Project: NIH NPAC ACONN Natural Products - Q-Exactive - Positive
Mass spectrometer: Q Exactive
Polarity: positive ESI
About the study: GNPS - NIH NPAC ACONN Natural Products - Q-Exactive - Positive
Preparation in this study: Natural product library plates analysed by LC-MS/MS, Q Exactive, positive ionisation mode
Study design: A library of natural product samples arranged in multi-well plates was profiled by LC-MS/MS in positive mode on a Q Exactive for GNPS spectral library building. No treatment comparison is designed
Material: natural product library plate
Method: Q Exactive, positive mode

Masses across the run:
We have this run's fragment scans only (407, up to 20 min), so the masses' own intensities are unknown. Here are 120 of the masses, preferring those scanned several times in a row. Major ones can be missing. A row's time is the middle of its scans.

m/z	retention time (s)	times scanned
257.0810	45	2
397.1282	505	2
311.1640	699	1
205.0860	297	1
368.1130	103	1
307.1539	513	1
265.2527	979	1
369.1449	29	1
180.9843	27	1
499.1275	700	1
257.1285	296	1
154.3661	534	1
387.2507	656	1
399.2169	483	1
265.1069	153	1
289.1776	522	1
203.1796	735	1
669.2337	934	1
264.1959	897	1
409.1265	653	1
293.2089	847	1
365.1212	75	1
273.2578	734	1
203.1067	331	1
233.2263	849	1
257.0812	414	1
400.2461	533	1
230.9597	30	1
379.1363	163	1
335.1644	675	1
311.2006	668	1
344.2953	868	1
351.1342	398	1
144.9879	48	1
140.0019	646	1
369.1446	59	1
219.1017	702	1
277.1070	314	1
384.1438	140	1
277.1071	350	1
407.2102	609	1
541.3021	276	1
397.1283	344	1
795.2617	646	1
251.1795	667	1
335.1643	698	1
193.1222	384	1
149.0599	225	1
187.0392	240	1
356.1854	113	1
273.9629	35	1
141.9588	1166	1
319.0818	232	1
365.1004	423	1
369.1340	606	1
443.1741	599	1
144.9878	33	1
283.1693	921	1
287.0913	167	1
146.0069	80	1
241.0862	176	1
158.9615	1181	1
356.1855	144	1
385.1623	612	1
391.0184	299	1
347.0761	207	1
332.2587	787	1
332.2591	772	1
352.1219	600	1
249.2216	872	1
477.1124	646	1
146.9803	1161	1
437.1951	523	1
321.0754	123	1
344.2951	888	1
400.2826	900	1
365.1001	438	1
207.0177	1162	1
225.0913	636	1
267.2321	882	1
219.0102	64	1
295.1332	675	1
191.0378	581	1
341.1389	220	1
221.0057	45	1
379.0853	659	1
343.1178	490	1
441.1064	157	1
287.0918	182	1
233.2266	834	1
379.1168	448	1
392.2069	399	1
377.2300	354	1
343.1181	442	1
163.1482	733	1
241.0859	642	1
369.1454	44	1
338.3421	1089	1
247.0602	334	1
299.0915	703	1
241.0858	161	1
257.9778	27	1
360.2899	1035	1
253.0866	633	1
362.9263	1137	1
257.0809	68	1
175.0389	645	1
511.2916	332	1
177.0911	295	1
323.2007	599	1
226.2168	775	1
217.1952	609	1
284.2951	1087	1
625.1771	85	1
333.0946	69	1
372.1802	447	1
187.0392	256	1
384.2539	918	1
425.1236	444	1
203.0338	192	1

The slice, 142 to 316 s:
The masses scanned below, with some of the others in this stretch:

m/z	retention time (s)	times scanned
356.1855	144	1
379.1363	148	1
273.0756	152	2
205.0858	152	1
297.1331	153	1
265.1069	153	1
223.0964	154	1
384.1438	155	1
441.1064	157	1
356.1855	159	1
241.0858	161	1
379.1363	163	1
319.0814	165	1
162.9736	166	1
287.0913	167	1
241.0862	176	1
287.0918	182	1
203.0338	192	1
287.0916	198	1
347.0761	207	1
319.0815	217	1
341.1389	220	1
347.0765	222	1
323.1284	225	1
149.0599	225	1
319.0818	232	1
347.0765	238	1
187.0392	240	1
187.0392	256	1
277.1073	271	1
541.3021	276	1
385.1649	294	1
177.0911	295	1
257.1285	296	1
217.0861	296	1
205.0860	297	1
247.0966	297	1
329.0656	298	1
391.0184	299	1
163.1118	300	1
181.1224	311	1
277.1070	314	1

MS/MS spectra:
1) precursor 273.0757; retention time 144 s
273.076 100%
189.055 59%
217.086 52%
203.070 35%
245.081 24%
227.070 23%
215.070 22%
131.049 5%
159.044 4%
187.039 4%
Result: [M+H]+, C15H12O5, COc1ccc2ccc(=O)oc2c1C1=C(C)COC1=O, 7-methoxy-8-(3-methyl-5-oxo-2H-furan-4-yl)chromen-2-one [level 2]. (Phenylpropanoids and polyketides > Coumarins and derivatives).
Peak assignments: 131.049 C9H7O+ | 159.044 C10H7O2+ | 187.039 C11H7O3+ | 189.055 C11H9O3+ | 203.070 C12H11O3+ | 215.070 C13H11O3+ | 217.086 C13H13O3+ | 227.070 C14H11O3+ | 245.081 C14H13O4+ | 273.076 C15H13O5+ precursor

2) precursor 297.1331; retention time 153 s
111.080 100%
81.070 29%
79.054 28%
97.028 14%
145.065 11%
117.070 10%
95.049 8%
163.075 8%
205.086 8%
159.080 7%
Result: Best ion formula, uncertain: C15H21O6+.
Peak assignments: 79.054 C6H7+ | 81.070 C6H9+ | 95.049 C6H7O+ | 97.028 C5H5O2+ | 111.080 C7H11O+ | 117.070 C9H9+ | 145.065 C10H9O+ | 159.080 C11H11O+ | 163.075 C10H11O2+ | 205.086 C12H13O3+

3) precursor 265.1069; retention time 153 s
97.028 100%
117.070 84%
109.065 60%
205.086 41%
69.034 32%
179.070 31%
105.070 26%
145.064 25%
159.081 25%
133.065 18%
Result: Best ion formula, uncertain: C14H17O5+.
Peak assignments: 69.034 C4H5O+ | 97.028 C5H5O2+ | 105.070 C8H9+ | 109.065 C7H9O+ | 117.070 C9H9+ | 133.065 C9H9O+ | 145.064 C10H9O+ | 159.081 C11H11O+ | 179.070 C10H11O3+ | 205.086 C12H13O3+

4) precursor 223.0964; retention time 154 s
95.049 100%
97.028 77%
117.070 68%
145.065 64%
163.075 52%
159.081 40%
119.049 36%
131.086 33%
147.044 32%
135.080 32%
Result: The ion is C12H15O4+.
Peak assignments: 95.049 C6H7O+ | 97.028 C5H5O2+ | 117.070 C9H9+ | 119.049 C8H7O+ | 131.086 C10H11+ | 135.080 C9H11O+ | 145.065 C10H9O+ | 147.044 C9H7O2+ | 159.081 C11H11O+ | 163.075 C10H11O2+

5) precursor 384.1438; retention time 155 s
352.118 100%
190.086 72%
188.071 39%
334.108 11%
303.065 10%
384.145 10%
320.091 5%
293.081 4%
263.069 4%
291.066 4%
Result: C21H21NO6, [M+H]+: Rhoeadine or an isomer (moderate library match). c12ccc3c(c1OCO2)C(OC)OC1c2cc4c(cc2CCN(C)C31)OCO4. Compound class: Rhoeadine alkaloids.
Peak assignments: 188.071 C11H10NO2+ | 190.086 C11H12NO2+ | 263.069 C17H11O3+ | 291.066 C18H11O4+ | 293.081 C18H13O4+ | 303.065 C19H11O4+ | 320.091 C19H14NO4+ | 334.108 C20H16NO4+ | 352.118 C20H18NO5+ | 384.145 C21H22NO6+ precursor

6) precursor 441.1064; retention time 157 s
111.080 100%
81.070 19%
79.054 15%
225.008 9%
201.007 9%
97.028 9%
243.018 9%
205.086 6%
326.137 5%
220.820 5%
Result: By mass alone: 111.080 C7H11O+, 97.028 C5H5O2+, 81.070 C6H9+, 79.054 C6H7+. Formula: undetermined. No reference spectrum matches.

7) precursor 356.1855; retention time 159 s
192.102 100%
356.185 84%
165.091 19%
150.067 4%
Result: C21H25NO4, seen as [M+H]+. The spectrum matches Tetrahydropalmatine, COc1cc2c(cc1OC)C1Cc3ccc(OC)c(OC)c3CN1CC2 (MSI level 2). (Alkaloids and derivatives > Protoberberine alkaloids and derivatives).
Peak assignments: 165.091 C10H13O2+ | 192.102 C11H14NO2+ | 356.185 C21H26NO4+ precursor

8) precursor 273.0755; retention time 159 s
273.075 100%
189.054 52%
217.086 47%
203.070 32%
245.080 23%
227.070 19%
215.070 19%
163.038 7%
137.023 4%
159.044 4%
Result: Neutral formula C15H12O5 ([M+H]+); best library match 7-methoxy-8-(3-methyl-5-oxo-2H-furan-4-yl)chromen-2-one, SMILES COc1ccc2ccc(=O)oc2c1C1=C(C)COC1=O. Compound class: Coumarins and derivatives.
Peak assignments: 137.023 C7H5O3+ | 159.044 C10H7O2+ | 163.038 C9H7O3+ | 189.054 C11H9O3+ | 203.070 C12H11O3+ | 215.070 C13H11O3+ | 217.086 C13H13O3+ | 227.070 C14H11O3+ | 245.080 C14H13O4+ | 273.075 C15H13O5+ precursor

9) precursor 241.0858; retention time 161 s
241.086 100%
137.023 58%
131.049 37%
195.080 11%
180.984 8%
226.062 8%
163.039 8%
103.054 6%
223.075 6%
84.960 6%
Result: [M+H]+ of C15H12O3; probably 7-Hydroxyflavanone, O=C1CC(c2ccccc2)Oc2cc(O)ccc21 or a near isomer. Likely class: Flavonoids.
Ranked candidates for C15H12O3 [M+H]+: 7-Hydroxyflavanone, O=C1CC(c2ccccc2)Oc2cc(O)ccc21 (0.14) | 6-Hydroxyflavanone, O=C1CC(c2ccccc2)Oc2ccc(O)cc21 (0.12) | 2',4'-Dihydroxychalcone, O=C(C=Cc1ccccc1)c1ccc(O)cc1O (0.08) | something else (0.66)
Peak assignments: 103.054 C8H7+ | 131.049 C9H7O+ | 137.023 C7H5O3+ | 163.039 C9H7O3+ | 195.080 C14H11O+ | 223.075 C15H11O2+ | 226.062 C14H10O3+• | 241.086 C15H13O3+ precursor

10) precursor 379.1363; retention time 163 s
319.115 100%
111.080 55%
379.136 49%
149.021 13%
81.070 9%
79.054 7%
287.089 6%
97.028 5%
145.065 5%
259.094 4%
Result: Likely COC(C=CC(OC(C)=O)C(C)OC(C)=O)C(O)C1CC=CC(=O)O1 (C17H24O8, [M+Na]+). Likely class: Carboxylic acids and derivatives.
Ranked candidates for C17H24O8 [M+Na]+: COC(C=CC(OC(C)=O)C(C)OC(C)=O)C(O)C1CC=CC(=O)O1 (0.84) | something else (0.16)
Peak assignments: 79.054 C6H7+ | 81.070 C6H9+ | 97.028 C5H5O2+ (piece *C1CC=CC(=O)O1) | 111.080 C7H11O+ | 145.065 C10H9O+ | 149.021 C6H6NaO3+ | 259.094 C13H16NaO4+ | 287.089 C14H16NaO5+ | 319.115 C15H20NaO6+ | 379.136 C17H24NaO8+ precursor

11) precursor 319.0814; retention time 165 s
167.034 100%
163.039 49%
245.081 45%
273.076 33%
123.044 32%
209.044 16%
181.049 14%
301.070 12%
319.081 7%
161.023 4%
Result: [M+H]+ of C16H14O7: COc1cc(O)c2c(c1)OC(c1ccc(O)c(O)c1)C(O)C2=O, or an isomer much like it. Likely class: Flavonoids.
Ranked candidates for C16H14O7 [M+H]+: COc1cc(O)c2c(c1)OC(c1ccc(O)c(O)c1)C(O)C2=O (0.29) | Cc1c(O)cc2c(c1O)C(=O)C(O)C(c1ccc(O)c(O)c1)O2 (0.11) | Cc1c(O)cc(O)c2c1OC(c1ccc(O)c(O)c1)C(O)C2=O (0.05) | something else (0.55)
Peak assignments: 123.044 C7H7O2+ | 163.039 C9H7O3+ | 167.034 C8H7O4+ | 181.049 C9H9O4+ | 209.044 C10H9O5+ | 245.081 C14H13O4+ | 273.076 C15H13O5+ | 301.070 C16H13O6+ | 319.081 C16H15O7+ precursor

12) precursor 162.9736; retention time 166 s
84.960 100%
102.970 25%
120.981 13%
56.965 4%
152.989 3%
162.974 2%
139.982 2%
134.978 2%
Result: Likely inorganic or metal-containing ion.

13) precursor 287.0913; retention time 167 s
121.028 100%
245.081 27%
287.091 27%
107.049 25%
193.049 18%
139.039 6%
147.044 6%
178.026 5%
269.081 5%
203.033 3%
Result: [M+H]+, C16H14O5, COc1c(C=CC(=O)c2ccc(O)cc2)ccc(O)c1O, licochalcone B [level 2]. Belongs to Linear 1,3-diarylpropanoids.
Peak assignments: 107.049 C7H7O+ | 121.028 C7H5O2+ (piece *C(=O)c1ccc(O)cc1) | 139.039 C7H7O3+ (piece *c1ccc(O)c(O)c1OC) | 147.044 C9H7O2+ coumaroyl acylium | 193.049 C10H9O4+ (piece *C(=O)C=Cc1ccc(O)c(O)c1OC) | 245.081 C14H13O4+ | 269.081 C16H13O4+ | 287.091 C16H15O5+ precursor

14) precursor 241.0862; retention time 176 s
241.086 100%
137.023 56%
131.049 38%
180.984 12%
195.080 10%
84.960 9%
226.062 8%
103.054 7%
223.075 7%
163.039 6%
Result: Tentatively 7-Hydroxyflavanone, O=C1CC(c2ccccc2)Oc2cc(O)ccc21 or a related isomer (C15H12O3, [M+H]+). Likely class: Flavonoids.
Ranked candidates for C15H12O3 [M+H]+: 7-Hydroxyflavanone, O=C1CC(c2ccccc2)Oc2cc(O)ccc21 (0.14) | 6-Hydroxyflavanone, O=C1CC(c2ccccc2)Oc2ccc(O)cc21 (0.12) | 2',4'-Dihydroxychalcone, O=C(C=Cc1ccccc1)c1ccc(O)cc1O (0.08) | something else (0.66)
Peak assignments: 103.054 C8H7+ | 131.049 C9H7O+ | 137.023 C7H5O3+ | 163.039 C9H7O3+ | 195.080 C14H11O+ | 223.075 C15H11O2+ | 226.062 C14H10O3+• | 241.086 C15H13O3+ precursor

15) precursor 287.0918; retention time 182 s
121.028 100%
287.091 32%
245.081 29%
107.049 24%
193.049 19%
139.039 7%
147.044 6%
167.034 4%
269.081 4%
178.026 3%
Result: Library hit: licochalcone B; C16H14O5; [M+H]+; COc1c(C=CC(=O)c2ccc(O)cc2)ccc(O)c1O. (Linear 1,3-diarylpropanoids).
Peak assignments: 107.049 C7H7O+ | 121.028 C7H5O2+ (piece *C(=O)c1ccc(O)cc1) | 139.039 C7H7O3+ (piece *c1ccc(O)c(O)c1OC) | 147.044 C9H7O2+ coumaroyl acylium | 167.034 C8H7O4+ | 193.049 C10H9O4+ (piece *C(=O)C=Cc1ccc(O)c(O)c1OC) | 245.081 C14H13O4+ | 269.081 C16H13O4+ | 287.091 C16H15O5+ precursor

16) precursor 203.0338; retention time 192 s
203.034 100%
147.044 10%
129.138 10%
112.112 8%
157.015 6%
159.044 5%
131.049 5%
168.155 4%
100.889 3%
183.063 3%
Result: Best ion formula, uncertain: C11H7O4+. The call may need more than this one scan.

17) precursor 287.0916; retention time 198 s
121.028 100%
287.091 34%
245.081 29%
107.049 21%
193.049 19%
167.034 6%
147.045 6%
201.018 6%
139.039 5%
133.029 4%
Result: [M+H]+, C16H14O5, COc1c(C=CC(=O)c2ccc(O)cc2)ccc(O)c1O, licochalcone B [level 2]. (Phenylpropanoids and polyketides / Linear 1,3-diarylpropanoids).
Peak assignments: 107.049 C7H7O+ | 121.028 C7H5O2+ (piece *C(=O)c1ccc(O)cc1) | 139.039 C7H7O3+ (piece *c1ccc(O)c(O)c1OC) | 147.045 C9H7O2+ coumaroyl acylium | 167.034 C8H7O4+ | 193.049 C10H9O4+ (piece *C(=O)C=Cc1ccc(O)c(O)c1OC) | 245.081 C14H13O4+ | 287.091 C16H15O5+ precursor

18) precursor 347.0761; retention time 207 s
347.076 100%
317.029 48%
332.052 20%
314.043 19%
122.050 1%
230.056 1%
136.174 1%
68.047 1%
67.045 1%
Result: [M+H]+ of C17H14O8: COc1c(O)c(OC)c2oc(-c3ccc(O)c(O)c3)cc(=O)c2c1O, or an isomer much like it. Likely class: Flavonoids.
Peak assignments: 314.043 C16H10O7+• | 317.029 C15H9O8+ | 332.052 C16H12O8+• | 347.076 C17H15O8+ precursor

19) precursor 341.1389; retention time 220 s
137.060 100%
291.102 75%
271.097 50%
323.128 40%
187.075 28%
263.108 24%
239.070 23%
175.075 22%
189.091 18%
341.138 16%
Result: The ion is C20H21O5+.
Peak assignments: 137.060 C8H9O2+ | 175.075 C11H11O2+ | 187.075 C12H11O2+ | 189.091 C12H13O2+ | 239.070 C15H11O3+ | 271.097 C16H15O4+ | 291.102 C19H15O3+ | 323.128 C20H19O4+ | 341.138 C20H21O5+ precursor

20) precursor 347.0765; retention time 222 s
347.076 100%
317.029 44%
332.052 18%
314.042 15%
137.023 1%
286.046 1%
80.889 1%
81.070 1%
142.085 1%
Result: [M+H]+ of C17H14O8: COc1c(O)c(OC)c2oc(-c3ccc(O)c(O)c3)cc(=O)c2c1O, or an isomer much like it. Likely class: Flavonoids.
Peak assignments: 314.042 C16H10O7+• | 317.029 C15H9O8+ | 332.052 C16H12O8+• | 347.076 C17H15O8+ precursor

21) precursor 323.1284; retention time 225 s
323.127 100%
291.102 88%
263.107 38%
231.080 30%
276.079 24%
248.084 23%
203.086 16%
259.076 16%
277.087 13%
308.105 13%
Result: The ion is C20H19O4+.
Peak assignments: 203.086 C16H11+ | 231.080 C17H11O+ | 248.084 C17H12O2+• | 259.076 C18H11O2+ | 263.107 C18H15O2+ | 276.079 C18H12O3+• | 277.087 C18H13O3+ | 291.102 C19H15O3+ | 308.105 C19H16O4+• | 323.127 C20H19O4+ precursor

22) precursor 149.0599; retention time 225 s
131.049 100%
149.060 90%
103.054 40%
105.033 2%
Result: Ion C9H9O2+, likely [M+H]+ of C9H8O2; structure open.
Ranked candidates for C9H8O2 [M+H]+: Cinnamic acid, O=C(O)C=Cc1ccccc1 (0.32) | something else (0.68)
Peak assignments: 103.054 C8H7+ | 131.049 C9H7O+ | 149.060 C9H9O2+ precursor

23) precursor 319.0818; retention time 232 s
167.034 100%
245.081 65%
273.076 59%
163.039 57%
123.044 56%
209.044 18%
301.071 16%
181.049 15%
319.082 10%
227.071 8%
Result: [M+H]+ of C16H14O7: COc1cc(O)c2c(c1)OC(c1ccc(O)c(O)c1)C(O)C2=O, or an isomer much like it. Likely class: Flavonoids.
Ranked candidates for C16H14O7 [M+H]+: COc1cc(O)c2c(c1)OC(c1ccc(O)c(O)c1)C(O)C2=O (0.38) | Cc1c(O)cc2c(c1O)C(=O)C(O)C(c1ccc(O)c(O)c1)O2 (0.11) | Cc1c(O)cc(O)c2c1OC(c1ccc(O)c(O)c1)C(O)C2=O (0.05) | something else (0.46)
Peak assignments: 123.044 C7H7O2+ | 163.039 C9H7O3+ | 167.034 C8H7O4+ | 181.049 C9H9O4+ | 209.044 C10H9O5+ | 227.071 C14H11O3+ | 245.081 C14H13O4+ | 273.076 C15H13O5+ | 301.071 C16H13O6+ | 319.082 C16H15O7+ precursor

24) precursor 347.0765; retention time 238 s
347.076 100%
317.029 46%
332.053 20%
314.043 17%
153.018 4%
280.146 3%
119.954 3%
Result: [M+H]+ of C17H14O8: COc1c(O)c(OC)c2oc(-c3ccc(O)c(O)c3)cc(=O)c2c1O, or an isomer much like it. Likely class: Flavonoids.
Peak assignments: 153.018 C7H5O4+ | 317.029 C15H9O8+ | 332.053 C16H12O8+• | 347.076 C17H15O8+ precursor

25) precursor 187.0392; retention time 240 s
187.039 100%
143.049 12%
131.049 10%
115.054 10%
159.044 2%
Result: Ion C11H7O3+, likely [M+H]+ of C11H6O3; structure open. Likely class: Coumarins and derivatives.
Ranked candidates for C11H6O3 [M+H]+: pyrano[3,2-b][1]benzofuran-2-one, O=c1ccc2oc3ccccc3c2o1 (0.18) | Psoralen, O=c1ccc2cc3ccoc3cc2o1 (0.14) | furo[2,3-g]chromen-2-one, O=c1cc2cc3occcc3cc2o1 (0.05) | Bakuchicin, O=c1ccc2c(ccc3ccoc32)o1 (0.05) | angelicin, O=c1ccc2ccc3occc3c2o1 (0.04) | something else (0.54)
Peak assignments: 115.054 C9H7+ | 131.049 C9H7O+ | 143.049 C10H7O+ | 159.044 C10H7O2+ | 187.039 C11H7O3+ precursor

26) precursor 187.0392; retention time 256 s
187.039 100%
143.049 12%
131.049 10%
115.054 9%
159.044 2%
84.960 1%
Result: The ion is C11H7O3+. Likely class: Coumarins and derivatives.
Peak assignments: 115.054 C9H7+ | 131.049 C9H7O+ | 143.049 C10H7O+ | 159.044 C10H7O2+ | 187.039 C11H7O3+ precursor

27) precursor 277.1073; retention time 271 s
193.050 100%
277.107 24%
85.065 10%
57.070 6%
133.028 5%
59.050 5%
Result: Ion C15H17O5+, likely [M+H]+ of C15H16O5; structure open. Likely class: Coumarins and derivatives.
Ranked candidates for C15H16O5 [M+H]+: 7-(2-hydroxy-3-methylbut-3-enoxy)-6-methoxychromen-2-one, C=C(C)C(O)COc1cc2oc(=O)ccc2cc1OC (0.07) | 7-[(3,3-dimethyloxiran-2-yl)methoxy]-6-methoxychromen-2-one, COc1cc2ccc(=O)oc2cc1OCC1OC1(C)C (0.04) | something else (0.89)
Peak assignments: 57.070 C4H9+ | 59.050 C3H7O+ | 85.065 C5H9O+ | 133.028 C8H5O2+ | 193.050 C10H9O4+ | 277.107 C15H17O5+ precursor

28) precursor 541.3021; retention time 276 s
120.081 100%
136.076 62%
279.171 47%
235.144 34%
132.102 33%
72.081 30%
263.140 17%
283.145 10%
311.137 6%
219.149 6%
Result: Ion C29H41N4O6+, likely [M+H]+ of C29H40N4O6; structure open. Likely class: Polypeptides.
Ranked candidates for C29H40N4O6 [M+H]+: CC(C)CC(NC(=O)C(Cc1ccccc1)NC(=O)C(Cc1ccc(O)cc1)NC(=O)C(N)C(C)C)C(=O)O (in silico) (0.17) | something else (0.83)
Peak assignments: 72.081 C4H10N+ | 120.081 C8H10N+ | 132.102 C6H14NO2+ | 136.076 C8H10NO+ | 219.149 C13H19N2O+ | 235.144 C13H19N2O2+ | 263.140 C14H19N2O3+ | 279.171 C15H23N2O3+ | 283.145 C17H19N2O2+

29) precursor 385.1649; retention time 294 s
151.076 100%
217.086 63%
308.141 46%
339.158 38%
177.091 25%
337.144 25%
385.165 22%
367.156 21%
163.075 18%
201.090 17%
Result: The ion is C22H25O6+.
Peak assignments: 151.076 C9H11O2+ | 163.075 C10H11O2+ | 177.091 C11H13O2+ | 201.090 C13H13O2+ | 217.086 C13H13O3+ | 308.141 C20H20O3+• | 337.144 C21H21O4+ | 339.158 C21H23O4+ | 385.165 C22H25O6+ precursor

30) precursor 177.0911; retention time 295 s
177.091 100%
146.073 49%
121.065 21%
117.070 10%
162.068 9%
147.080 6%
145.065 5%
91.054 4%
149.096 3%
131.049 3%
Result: The ion is C11H13O2+.
Peak assignments: 91.054 C7H7+ | 117.070 C9H9+ | 121.065 C8H9O+ | 131.049 C9H7O+ | 145.065 C10H9O+ | 146.073 C10H10O+• | 147.080 C10H11O+ | 149.096 C10H13O+ | 162.068 C10H10O2+• | 177.091 C11H13O2+ precursor

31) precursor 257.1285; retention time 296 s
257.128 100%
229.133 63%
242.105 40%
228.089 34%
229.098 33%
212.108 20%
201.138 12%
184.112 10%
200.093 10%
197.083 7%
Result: The ion is C15H17N2O2+.
Peak assignments: 184.112 C13H14N+ | 197.083 C13H11NO+• | 200.093 C12H12N2O+• | 201.138 C13H17N2+ | 212.108 C14H14NO+ | 228.089 C13H12N2O2+• | 229.098 C13H13N2O2+ | 229.133 C14H17N2O+ | 242.105 C14H14N2O2+• | 257.128 C15H17N2O2+ precursor

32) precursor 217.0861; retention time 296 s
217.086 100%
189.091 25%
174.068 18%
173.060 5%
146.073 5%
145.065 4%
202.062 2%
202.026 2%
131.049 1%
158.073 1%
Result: The ion is C13H13O3+.
Peak assignments: 131.049 C9H7O+ | 145.065 C10H9O+ | 146.073 C10H10O+• | 173.060 C11H9O2+ | 174.068 C11H10O2+• | 189.091 C12H13O2+ | 217.086 C13H13O3+ precursor

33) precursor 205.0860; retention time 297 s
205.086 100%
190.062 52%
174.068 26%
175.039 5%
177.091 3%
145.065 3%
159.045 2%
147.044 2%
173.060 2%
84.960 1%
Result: The ion is C12H13O3+. Likely class: Naphthalenes.
Peak assignments: 145.065 C10H9O+ | 174.068 C11H10O2+• | 175.039 C10H7O3+ | 177.091 C11H13O2+ | 190.062 C11H10O3+• | 205.086 C12H13O3+ precursor

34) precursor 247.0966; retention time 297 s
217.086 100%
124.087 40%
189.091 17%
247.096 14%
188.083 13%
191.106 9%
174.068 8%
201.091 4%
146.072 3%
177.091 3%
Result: The ion is C14H15O4+.
Peak assignments: 188.083 C12H12O2+• | 189.091 C12H13O2+ | 191.106 C12H15O2+ | 201.091 C13H13O2+ | 217.086 C13H13O3+ | 247.096 C14H15O4+ precursor

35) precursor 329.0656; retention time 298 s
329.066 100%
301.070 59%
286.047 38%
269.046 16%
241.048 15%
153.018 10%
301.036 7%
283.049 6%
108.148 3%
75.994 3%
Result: Ion C17H13O7+, likely [M+H]+ of C17H12O7; structure open.
Peak assignments: 153.018 C7H5O4+ | 286.047 C15H10O6+• | 301.070 C16H13O6+ | 329.066 C17H13O7+ precursor

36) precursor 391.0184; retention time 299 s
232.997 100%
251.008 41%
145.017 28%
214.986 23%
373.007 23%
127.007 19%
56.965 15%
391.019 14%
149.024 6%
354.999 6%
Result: Precursor loses H2O to 373.007, C6H8O6 to 214.986. Formula: undetermined. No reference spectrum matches.

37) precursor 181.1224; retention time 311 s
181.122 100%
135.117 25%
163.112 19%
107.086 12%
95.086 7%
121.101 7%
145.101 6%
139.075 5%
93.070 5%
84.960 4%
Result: [M+H]+, C11H16O2, CC12CCCC(C)(C)C1=CC(=O)O2, Dihydroactinidiolide [level 2]. Class: Benzofurans.
Peak assignments: 93.070 C7H9+ | 95.086 C7H11+ | 107.086 C8H11+ | 121.101 C9H13+ | 135.117 C10H15+ | 139.075 C8H11O2+ | 145.101 C11H13+ | 163.112 C11H15O+ | 181.122 C11H17O2+ precursor

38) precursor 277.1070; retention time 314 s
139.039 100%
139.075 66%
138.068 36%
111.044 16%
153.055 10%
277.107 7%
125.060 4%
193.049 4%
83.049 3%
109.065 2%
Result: Ion C15H17O5+, likely [M+H]+ of C15H16O5; structure open. Likely class: Benzene and substituted derivatives.
Peak assignments: 111.044 C6H7O2+ | 125.060 C7H9O2+ | 138.068 C8H10O2+• | 139.039 C7H7O3+ | 139.075 C8H11O2+ | 153.055 C8H9O3+ | 277.107 C15H17O5+ precursor

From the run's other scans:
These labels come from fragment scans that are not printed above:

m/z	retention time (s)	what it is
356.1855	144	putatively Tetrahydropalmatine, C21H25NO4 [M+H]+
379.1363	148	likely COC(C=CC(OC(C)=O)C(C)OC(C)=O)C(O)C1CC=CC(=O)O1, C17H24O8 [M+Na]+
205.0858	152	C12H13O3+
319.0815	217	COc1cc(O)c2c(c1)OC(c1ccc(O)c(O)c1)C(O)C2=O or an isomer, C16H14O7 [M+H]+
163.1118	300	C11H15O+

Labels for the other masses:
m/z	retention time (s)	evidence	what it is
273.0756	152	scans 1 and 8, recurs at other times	putatively 7-methoxy-8-(3-methyl-5-oxo-2H-furan-4-yl)chromen-2-one, C15H12O5 [M+H]+ (perhaps background, or a peak's tail)
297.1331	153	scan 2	tentatively C15H21O6+
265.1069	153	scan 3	tentatively C14H17O5+
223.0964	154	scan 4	C12H15O4+
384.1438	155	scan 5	tentatively Rhoeadine or an isomer, C21H21NO6 [M+H]+
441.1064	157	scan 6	unassigned
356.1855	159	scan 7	putatively Tetrahydropalmatine, C21H25NO4 [M+H]+
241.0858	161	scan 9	likely 7-Hydroxyflavanone or an isomer, C15H12O3 [M+H]+
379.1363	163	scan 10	likely COC(C=CC(OC(C)=O)C(C)OC(C)=O)C(O)C1CC=CC(=O)O1, C17H24O8 [M+Na]+
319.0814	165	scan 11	COc1cc(O)c2c(c1)OC(c1ccc(O)c(O)c1)C(O)C2=O or an isomer, C16H14O7 [M+H]+
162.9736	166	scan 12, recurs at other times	probably an inorganic or metal-containing ion (perhaps background, or a peak's tail)
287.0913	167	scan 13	putatively licochalcone B, C16H14O5 [M+H]+
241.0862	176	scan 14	tentatively 7-Hydroxyflavanone or an isomer, C15H12O3 [M+H]+
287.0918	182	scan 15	putatively licochalcone B, C16H14O5 [M+H]+
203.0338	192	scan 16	tentatively C11H7O4+
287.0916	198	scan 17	putatively licochalcone B, C16H14O5 [M+H]+
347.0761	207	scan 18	COc1c(O)c(OC)c2oc(-c3ccc(O)c(O)c3)cc(=O)c2c1O or an isomer, C17H14O8 [M+H]+
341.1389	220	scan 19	C20H21O5+
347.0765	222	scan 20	COc1c(O)c(OC)c2oc(-c3ccc(O)c(O)c3)cc(=O)c2c1O or an isomer, C17H14O8 [M+H]+
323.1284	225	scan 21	C20H19O4+
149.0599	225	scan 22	probably C9H8O2 [M+H]+
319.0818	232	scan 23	COc1cc(O)c2c(c1)OC(c1ccc(O)c(O)c1)C(O)C2=O or an isomer, C16H14O7 [M+H]+
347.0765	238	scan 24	COc1c(O)c(OC)c2oc(-c3ccc(O)c(O)c3)cc(=O)c2c1O or an isomer, C17H14O8 [M+H]+
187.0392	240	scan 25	probably C11H6O3 [M+H]+
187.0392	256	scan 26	C11H7O3+
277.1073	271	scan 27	probably C15H16O5 [M+H]+
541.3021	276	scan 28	probably C29H40N4O6 [M+H]+
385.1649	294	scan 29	C22H25O6+
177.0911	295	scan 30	C11H13O2+
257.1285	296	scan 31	C15H17N2O2+
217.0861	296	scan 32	C13H13O3+
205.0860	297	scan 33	C12H13O3+
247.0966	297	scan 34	C14H15O4+
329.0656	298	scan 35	probably C17H12O7 [M+H]+
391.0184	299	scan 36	unassigned
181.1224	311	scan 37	putatively Dihydroactinidiolide, C11H16O2 [M+H]+
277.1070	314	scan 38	probably C15H16O5 [M+H]+